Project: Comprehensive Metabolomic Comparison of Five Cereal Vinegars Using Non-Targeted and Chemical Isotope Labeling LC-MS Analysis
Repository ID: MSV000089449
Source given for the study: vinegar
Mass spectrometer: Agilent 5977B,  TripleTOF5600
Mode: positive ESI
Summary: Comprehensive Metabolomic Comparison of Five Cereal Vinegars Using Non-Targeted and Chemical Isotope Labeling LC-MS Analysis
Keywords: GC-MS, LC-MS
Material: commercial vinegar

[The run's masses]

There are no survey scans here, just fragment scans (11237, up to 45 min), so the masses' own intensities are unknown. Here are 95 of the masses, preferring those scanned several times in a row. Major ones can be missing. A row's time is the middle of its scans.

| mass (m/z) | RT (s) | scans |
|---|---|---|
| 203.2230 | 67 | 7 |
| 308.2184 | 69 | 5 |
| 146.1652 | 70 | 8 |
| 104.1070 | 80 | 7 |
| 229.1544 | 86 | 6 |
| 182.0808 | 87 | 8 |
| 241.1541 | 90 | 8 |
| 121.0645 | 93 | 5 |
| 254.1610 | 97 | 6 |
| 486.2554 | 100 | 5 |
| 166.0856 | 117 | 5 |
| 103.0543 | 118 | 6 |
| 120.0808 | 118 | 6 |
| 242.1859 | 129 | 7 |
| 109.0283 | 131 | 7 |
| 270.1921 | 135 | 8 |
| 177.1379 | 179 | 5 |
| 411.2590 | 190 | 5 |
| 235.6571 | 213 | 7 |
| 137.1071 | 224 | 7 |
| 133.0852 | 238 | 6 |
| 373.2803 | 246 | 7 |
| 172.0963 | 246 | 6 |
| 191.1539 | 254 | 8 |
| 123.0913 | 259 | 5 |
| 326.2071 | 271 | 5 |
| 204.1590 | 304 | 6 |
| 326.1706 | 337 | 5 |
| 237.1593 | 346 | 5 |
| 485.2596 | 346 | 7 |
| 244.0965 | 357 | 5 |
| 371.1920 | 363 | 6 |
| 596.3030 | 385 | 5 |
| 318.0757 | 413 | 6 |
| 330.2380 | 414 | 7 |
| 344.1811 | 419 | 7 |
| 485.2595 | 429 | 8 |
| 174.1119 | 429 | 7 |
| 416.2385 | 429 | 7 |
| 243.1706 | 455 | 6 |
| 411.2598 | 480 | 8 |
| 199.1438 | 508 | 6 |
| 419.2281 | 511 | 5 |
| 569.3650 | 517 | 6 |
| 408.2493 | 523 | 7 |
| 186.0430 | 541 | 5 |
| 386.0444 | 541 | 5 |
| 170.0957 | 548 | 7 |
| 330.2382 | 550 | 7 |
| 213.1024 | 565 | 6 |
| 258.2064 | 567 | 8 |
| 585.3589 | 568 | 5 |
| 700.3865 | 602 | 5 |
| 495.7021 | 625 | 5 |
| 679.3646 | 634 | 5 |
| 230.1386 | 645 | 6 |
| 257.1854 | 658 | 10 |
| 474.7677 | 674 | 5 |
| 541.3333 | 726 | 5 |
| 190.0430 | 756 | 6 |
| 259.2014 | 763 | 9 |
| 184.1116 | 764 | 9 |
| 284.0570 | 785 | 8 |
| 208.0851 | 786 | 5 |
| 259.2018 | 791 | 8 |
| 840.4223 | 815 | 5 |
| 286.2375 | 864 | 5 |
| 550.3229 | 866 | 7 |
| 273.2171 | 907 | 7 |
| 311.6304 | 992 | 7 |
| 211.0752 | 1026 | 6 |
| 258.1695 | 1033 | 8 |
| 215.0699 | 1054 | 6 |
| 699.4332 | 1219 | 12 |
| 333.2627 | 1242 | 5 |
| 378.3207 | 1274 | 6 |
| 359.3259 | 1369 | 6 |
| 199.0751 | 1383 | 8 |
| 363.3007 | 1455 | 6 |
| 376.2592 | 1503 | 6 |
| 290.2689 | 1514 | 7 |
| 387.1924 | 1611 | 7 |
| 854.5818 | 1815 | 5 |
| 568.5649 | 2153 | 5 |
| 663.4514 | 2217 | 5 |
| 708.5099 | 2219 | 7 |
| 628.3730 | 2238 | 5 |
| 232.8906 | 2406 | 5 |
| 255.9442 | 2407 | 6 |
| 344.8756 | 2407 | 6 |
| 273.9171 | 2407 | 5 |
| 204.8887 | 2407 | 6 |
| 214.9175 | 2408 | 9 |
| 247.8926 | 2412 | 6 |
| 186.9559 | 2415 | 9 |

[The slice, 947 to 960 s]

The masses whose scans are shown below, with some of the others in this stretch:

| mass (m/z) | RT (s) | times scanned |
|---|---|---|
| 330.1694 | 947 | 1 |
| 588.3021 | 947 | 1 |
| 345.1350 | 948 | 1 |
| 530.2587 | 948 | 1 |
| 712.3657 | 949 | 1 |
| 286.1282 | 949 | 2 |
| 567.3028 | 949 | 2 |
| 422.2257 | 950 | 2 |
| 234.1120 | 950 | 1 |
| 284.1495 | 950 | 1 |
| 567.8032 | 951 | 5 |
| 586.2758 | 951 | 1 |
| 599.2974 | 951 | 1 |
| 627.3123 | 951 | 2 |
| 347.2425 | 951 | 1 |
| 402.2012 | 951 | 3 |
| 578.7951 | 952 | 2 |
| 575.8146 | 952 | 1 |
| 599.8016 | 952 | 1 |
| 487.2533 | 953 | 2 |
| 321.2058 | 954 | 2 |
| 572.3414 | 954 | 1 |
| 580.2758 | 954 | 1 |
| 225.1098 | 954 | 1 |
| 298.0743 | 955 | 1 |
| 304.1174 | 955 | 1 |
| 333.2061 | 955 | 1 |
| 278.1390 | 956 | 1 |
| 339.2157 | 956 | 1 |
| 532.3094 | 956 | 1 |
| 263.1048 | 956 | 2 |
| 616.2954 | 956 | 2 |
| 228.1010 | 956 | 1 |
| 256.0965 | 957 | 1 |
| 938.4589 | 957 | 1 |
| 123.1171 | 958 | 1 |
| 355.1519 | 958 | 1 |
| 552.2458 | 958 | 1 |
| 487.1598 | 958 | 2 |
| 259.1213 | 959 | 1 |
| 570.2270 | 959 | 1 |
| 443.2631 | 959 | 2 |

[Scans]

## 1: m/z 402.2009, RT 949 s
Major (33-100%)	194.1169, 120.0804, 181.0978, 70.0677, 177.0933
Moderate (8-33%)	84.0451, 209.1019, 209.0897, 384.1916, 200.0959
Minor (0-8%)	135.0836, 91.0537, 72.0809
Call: Mass differences fit H2O to 384.1916. Likely formula C21H27N3O5 ([M+H]+, ion C21H28N3O5+). Likely class: Carboxylic acids and derivatives.
Structure candidates for C21H27N3O5 [M+H]+, most likely first:
- CCOC(=O)C(Cc1ccccc1)NC(=O)C1CCCN1C(=O)C1CCC(=O)N1 (in silico) 11%
- other 89%

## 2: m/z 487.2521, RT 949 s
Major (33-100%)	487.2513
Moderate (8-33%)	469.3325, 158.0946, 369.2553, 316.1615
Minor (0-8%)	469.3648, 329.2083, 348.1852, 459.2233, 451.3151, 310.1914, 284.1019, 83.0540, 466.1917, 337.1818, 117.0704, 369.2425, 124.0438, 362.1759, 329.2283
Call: Mass differences fit C2H4 to 459.2233. By mass alone: 117.0704 C9H9+.

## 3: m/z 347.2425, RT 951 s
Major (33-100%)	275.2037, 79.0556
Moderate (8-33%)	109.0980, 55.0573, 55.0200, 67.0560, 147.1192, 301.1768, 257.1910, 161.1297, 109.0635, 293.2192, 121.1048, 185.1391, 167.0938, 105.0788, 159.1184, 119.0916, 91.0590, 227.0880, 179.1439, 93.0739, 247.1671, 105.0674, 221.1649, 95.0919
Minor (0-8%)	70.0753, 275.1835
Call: Tentative composition C18H35O6+. A better scan would help confirm this. Some main peaks are unassigned, so the spectrum may be mixed.

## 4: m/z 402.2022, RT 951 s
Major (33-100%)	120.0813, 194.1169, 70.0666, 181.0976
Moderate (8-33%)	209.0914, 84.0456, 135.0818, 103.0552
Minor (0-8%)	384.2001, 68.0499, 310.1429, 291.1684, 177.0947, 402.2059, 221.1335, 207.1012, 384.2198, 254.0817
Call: Likely formula C21H27N3O5 ([M+H]+, ion C21H28N3O5+). Likely class: Carboxylic acids and derivatives.
Structure candidates for C21H27N3O5 [M+H]+, most likely first:
- CCOC(=O)C(Cc1ccccc1)NC(=O)C1CCCN1C(=O)C1CCC(=O)N1 (in silico) 11%
- other 89%

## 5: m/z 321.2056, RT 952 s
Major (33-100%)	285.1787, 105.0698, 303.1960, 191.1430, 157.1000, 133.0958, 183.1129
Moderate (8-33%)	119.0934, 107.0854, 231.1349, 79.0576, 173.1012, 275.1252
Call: Mass differences fit H2O to 303.1960. By mass alone: 107.0854 C8H11+, 105.0698 C8H9+.

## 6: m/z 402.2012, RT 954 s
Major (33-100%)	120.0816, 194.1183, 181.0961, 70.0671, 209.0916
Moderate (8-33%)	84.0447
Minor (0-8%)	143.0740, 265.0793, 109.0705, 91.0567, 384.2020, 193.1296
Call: Likely formula C21H27N3O5 ([M+H]+, ion C21H28N3O5+). Likely class: Carboxylic acids and derivatives.
Structure candidates for C21H27N3O5 [M+H]+, most likely first:
- CCOC(=O)C(Cc1ccccc1)NC(=O)C1CCCN1C(=O)C1CCC(=O)N1 (in silico) 11%
- other 89%

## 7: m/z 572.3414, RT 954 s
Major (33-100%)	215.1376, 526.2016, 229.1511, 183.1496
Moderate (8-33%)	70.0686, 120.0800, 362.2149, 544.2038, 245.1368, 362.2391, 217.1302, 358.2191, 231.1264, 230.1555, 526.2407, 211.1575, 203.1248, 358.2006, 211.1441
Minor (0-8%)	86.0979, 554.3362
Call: Tentative composition C30H46N5O6+. This spectrum alone may not be enough to confirm it.

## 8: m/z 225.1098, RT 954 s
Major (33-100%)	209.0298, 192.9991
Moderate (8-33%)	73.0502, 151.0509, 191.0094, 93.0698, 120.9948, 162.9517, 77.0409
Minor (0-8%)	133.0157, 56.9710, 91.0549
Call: Composition C10H18NaO4+; not identified further. This ion alone may not settle the call. Some main peaks are unassigned, so the spectrum may be mixed.

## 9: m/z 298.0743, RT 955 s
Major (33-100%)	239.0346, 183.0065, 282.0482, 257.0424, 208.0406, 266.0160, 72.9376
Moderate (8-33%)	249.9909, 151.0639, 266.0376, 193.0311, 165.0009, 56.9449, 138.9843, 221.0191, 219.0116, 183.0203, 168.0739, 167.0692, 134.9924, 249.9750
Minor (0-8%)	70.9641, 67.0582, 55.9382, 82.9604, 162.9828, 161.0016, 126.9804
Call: Reads as iron adduct ion (FeC12H20NO4+). A better scan would help confirm this.

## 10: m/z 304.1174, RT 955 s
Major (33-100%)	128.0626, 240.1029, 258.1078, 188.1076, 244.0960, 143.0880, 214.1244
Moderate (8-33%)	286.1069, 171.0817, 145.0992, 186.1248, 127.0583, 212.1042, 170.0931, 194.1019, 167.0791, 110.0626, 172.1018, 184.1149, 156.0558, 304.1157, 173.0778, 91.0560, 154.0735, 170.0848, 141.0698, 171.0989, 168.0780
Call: Mass differences fit H2O to 286.1069, C2H4O2 to 244.0960, CH2O2 + H2O to 240.1029. Likely formula C16H17NO5 ([M+H]+, ion C16H18NO5+).

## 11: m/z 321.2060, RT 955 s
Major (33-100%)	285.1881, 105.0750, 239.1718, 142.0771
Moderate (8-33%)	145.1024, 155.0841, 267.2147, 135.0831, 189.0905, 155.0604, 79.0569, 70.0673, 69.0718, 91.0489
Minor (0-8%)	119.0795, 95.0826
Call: Tentative composition C19H29O4+.

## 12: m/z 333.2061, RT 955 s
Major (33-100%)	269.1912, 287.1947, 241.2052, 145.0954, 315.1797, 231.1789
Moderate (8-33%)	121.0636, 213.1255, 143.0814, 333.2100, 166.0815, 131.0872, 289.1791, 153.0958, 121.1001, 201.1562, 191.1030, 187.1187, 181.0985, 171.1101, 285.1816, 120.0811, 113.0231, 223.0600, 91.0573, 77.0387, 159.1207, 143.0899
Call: Mass differences fit CH2O2 + H2O to 269.1912. By mass alone: 143.0814 C6H11N2O2+, 120.0811 C8H10N+, 113.0231 C5H5O3+, 77.0387 C6H5+.

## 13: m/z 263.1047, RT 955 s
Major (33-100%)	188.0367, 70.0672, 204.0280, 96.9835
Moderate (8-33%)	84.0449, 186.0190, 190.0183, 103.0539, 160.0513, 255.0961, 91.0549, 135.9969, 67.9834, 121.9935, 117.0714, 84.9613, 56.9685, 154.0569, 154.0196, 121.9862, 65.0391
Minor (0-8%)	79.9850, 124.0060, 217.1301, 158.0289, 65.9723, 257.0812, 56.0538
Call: By mass alone: 103.0539 C8H7+, 91.0549 C7H7+, 84.0449 C4H6NO+, 65.0391 C5H5+. Possible markers: 84.0449 (glutamate or glutamine fragment).

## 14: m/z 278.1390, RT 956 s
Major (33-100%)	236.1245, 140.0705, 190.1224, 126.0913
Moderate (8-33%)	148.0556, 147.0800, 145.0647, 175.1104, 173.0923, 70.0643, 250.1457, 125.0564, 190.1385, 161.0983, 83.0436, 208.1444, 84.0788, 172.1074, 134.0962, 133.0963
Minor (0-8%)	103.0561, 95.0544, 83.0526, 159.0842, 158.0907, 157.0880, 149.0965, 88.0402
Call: Mass differences fit CO to 250.1457. Tentative composition C15H20NO4+. A better scan would help confirm this.

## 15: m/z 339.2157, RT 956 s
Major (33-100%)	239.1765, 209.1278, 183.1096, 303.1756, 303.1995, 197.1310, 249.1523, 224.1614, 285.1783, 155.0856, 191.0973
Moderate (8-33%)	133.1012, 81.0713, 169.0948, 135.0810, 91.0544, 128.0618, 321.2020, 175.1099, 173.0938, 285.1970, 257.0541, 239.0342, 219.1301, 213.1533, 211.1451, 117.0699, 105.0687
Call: Tentative composition C19H31O5+. Some main peaks are unassigned, so the spectrum may be mixed.

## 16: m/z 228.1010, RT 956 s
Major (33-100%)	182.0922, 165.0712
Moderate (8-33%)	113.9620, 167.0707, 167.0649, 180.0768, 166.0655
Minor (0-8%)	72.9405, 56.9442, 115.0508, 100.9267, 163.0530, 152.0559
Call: Tentative composition C14H14NO2+. This spectrum alone may not be enough to confirm it.

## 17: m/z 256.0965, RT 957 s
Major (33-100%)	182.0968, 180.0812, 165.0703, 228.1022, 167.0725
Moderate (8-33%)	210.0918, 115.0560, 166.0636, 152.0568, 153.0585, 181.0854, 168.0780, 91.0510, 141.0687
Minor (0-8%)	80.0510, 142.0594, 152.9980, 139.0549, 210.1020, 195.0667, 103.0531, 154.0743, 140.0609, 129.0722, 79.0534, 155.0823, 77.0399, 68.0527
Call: Mass differences fit CO to 228.1022, CH2O2 to 210.0918, C2H2O3 to 182.0968. [M+H]+ of C15H13NO3; best candidate, uncertain: O=Cc1ccc2n1C(Cc1ccccc1)C(=O)OC2.
Structure candidates for C15H13NO3 [M+H]+, most likely first:
- O=Cc1ccc2n1C(Cc1ccccc1)C(=O)OC2 60%
- O=C(O)Cc1cc2c([nH]1)C(=O)c1ccccc1CC2 4%
- other 36%

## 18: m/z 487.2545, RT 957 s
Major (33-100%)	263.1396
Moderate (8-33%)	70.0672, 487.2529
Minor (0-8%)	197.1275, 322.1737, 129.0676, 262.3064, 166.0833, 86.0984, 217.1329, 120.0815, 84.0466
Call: Composition C25H35N4O6+; not identified further.

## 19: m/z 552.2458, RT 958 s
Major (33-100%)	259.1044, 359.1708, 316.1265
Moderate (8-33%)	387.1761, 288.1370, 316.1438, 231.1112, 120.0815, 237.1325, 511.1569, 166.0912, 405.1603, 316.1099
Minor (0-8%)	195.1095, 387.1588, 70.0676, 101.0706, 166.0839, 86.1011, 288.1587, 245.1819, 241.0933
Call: By mass alone: 120.0815 C8H10N+, 101.0706 C4H9N2O+. Possible markers: 120.0815 (phenylalanine immonium).

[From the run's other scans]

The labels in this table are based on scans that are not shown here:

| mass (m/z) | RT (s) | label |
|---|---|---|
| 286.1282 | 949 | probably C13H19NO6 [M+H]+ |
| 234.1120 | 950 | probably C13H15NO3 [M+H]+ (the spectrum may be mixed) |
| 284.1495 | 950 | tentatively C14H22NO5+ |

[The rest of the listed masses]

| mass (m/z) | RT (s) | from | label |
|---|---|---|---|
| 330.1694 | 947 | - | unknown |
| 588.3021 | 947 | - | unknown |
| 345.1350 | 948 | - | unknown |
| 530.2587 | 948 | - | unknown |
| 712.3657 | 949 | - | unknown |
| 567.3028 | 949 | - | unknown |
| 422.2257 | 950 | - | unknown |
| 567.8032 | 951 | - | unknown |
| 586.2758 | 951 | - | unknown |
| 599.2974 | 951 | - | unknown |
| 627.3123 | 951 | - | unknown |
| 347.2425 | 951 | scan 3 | tentatively C18H35O6+ (the spectrum may be mixed) |
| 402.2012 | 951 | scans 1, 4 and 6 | probably C21H27N3O5 [M+H]+ |
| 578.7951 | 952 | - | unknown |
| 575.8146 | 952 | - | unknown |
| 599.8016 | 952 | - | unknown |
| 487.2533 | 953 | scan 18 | C25H35N4O6+ |
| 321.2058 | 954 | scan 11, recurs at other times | tentatively C19H29O4+ (perhaps background, or a peak's tail) |
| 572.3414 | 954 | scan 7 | tentatively C30H46N5O6+ |
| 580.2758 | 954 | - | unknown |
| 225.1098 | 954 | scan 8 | probably C10H18NaO4+ (the spectrum may be mixed) |
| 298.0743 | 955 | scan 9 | probably an iron adduct ion |
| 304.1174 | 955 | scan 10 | probably C16H17NO5 [M+H]+ |
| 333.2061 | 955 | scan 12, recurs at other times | unknown (perhaps background, or a peak's tail) |
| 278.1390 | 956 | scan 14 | tentatively C15H20NO4+ |
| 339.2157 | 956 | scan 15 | tentatively C19H31O5+ (the spectrum may be mixed) |
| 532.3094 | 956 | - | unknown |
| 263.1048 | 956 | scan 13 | unknown |
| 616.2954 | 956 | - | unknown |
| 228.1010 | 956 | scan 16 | tentatively C14H14NO2+ |
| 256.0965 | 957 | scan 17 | tentatively O=Cc1ccc2n1C(Cc1ccccc1)C(=O)OC2, C15H13NO3 [M+H]+ |
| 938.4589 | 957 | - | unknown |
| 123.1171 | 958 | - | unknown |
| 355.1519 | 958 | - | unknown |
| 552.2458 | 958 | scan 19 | unknown |
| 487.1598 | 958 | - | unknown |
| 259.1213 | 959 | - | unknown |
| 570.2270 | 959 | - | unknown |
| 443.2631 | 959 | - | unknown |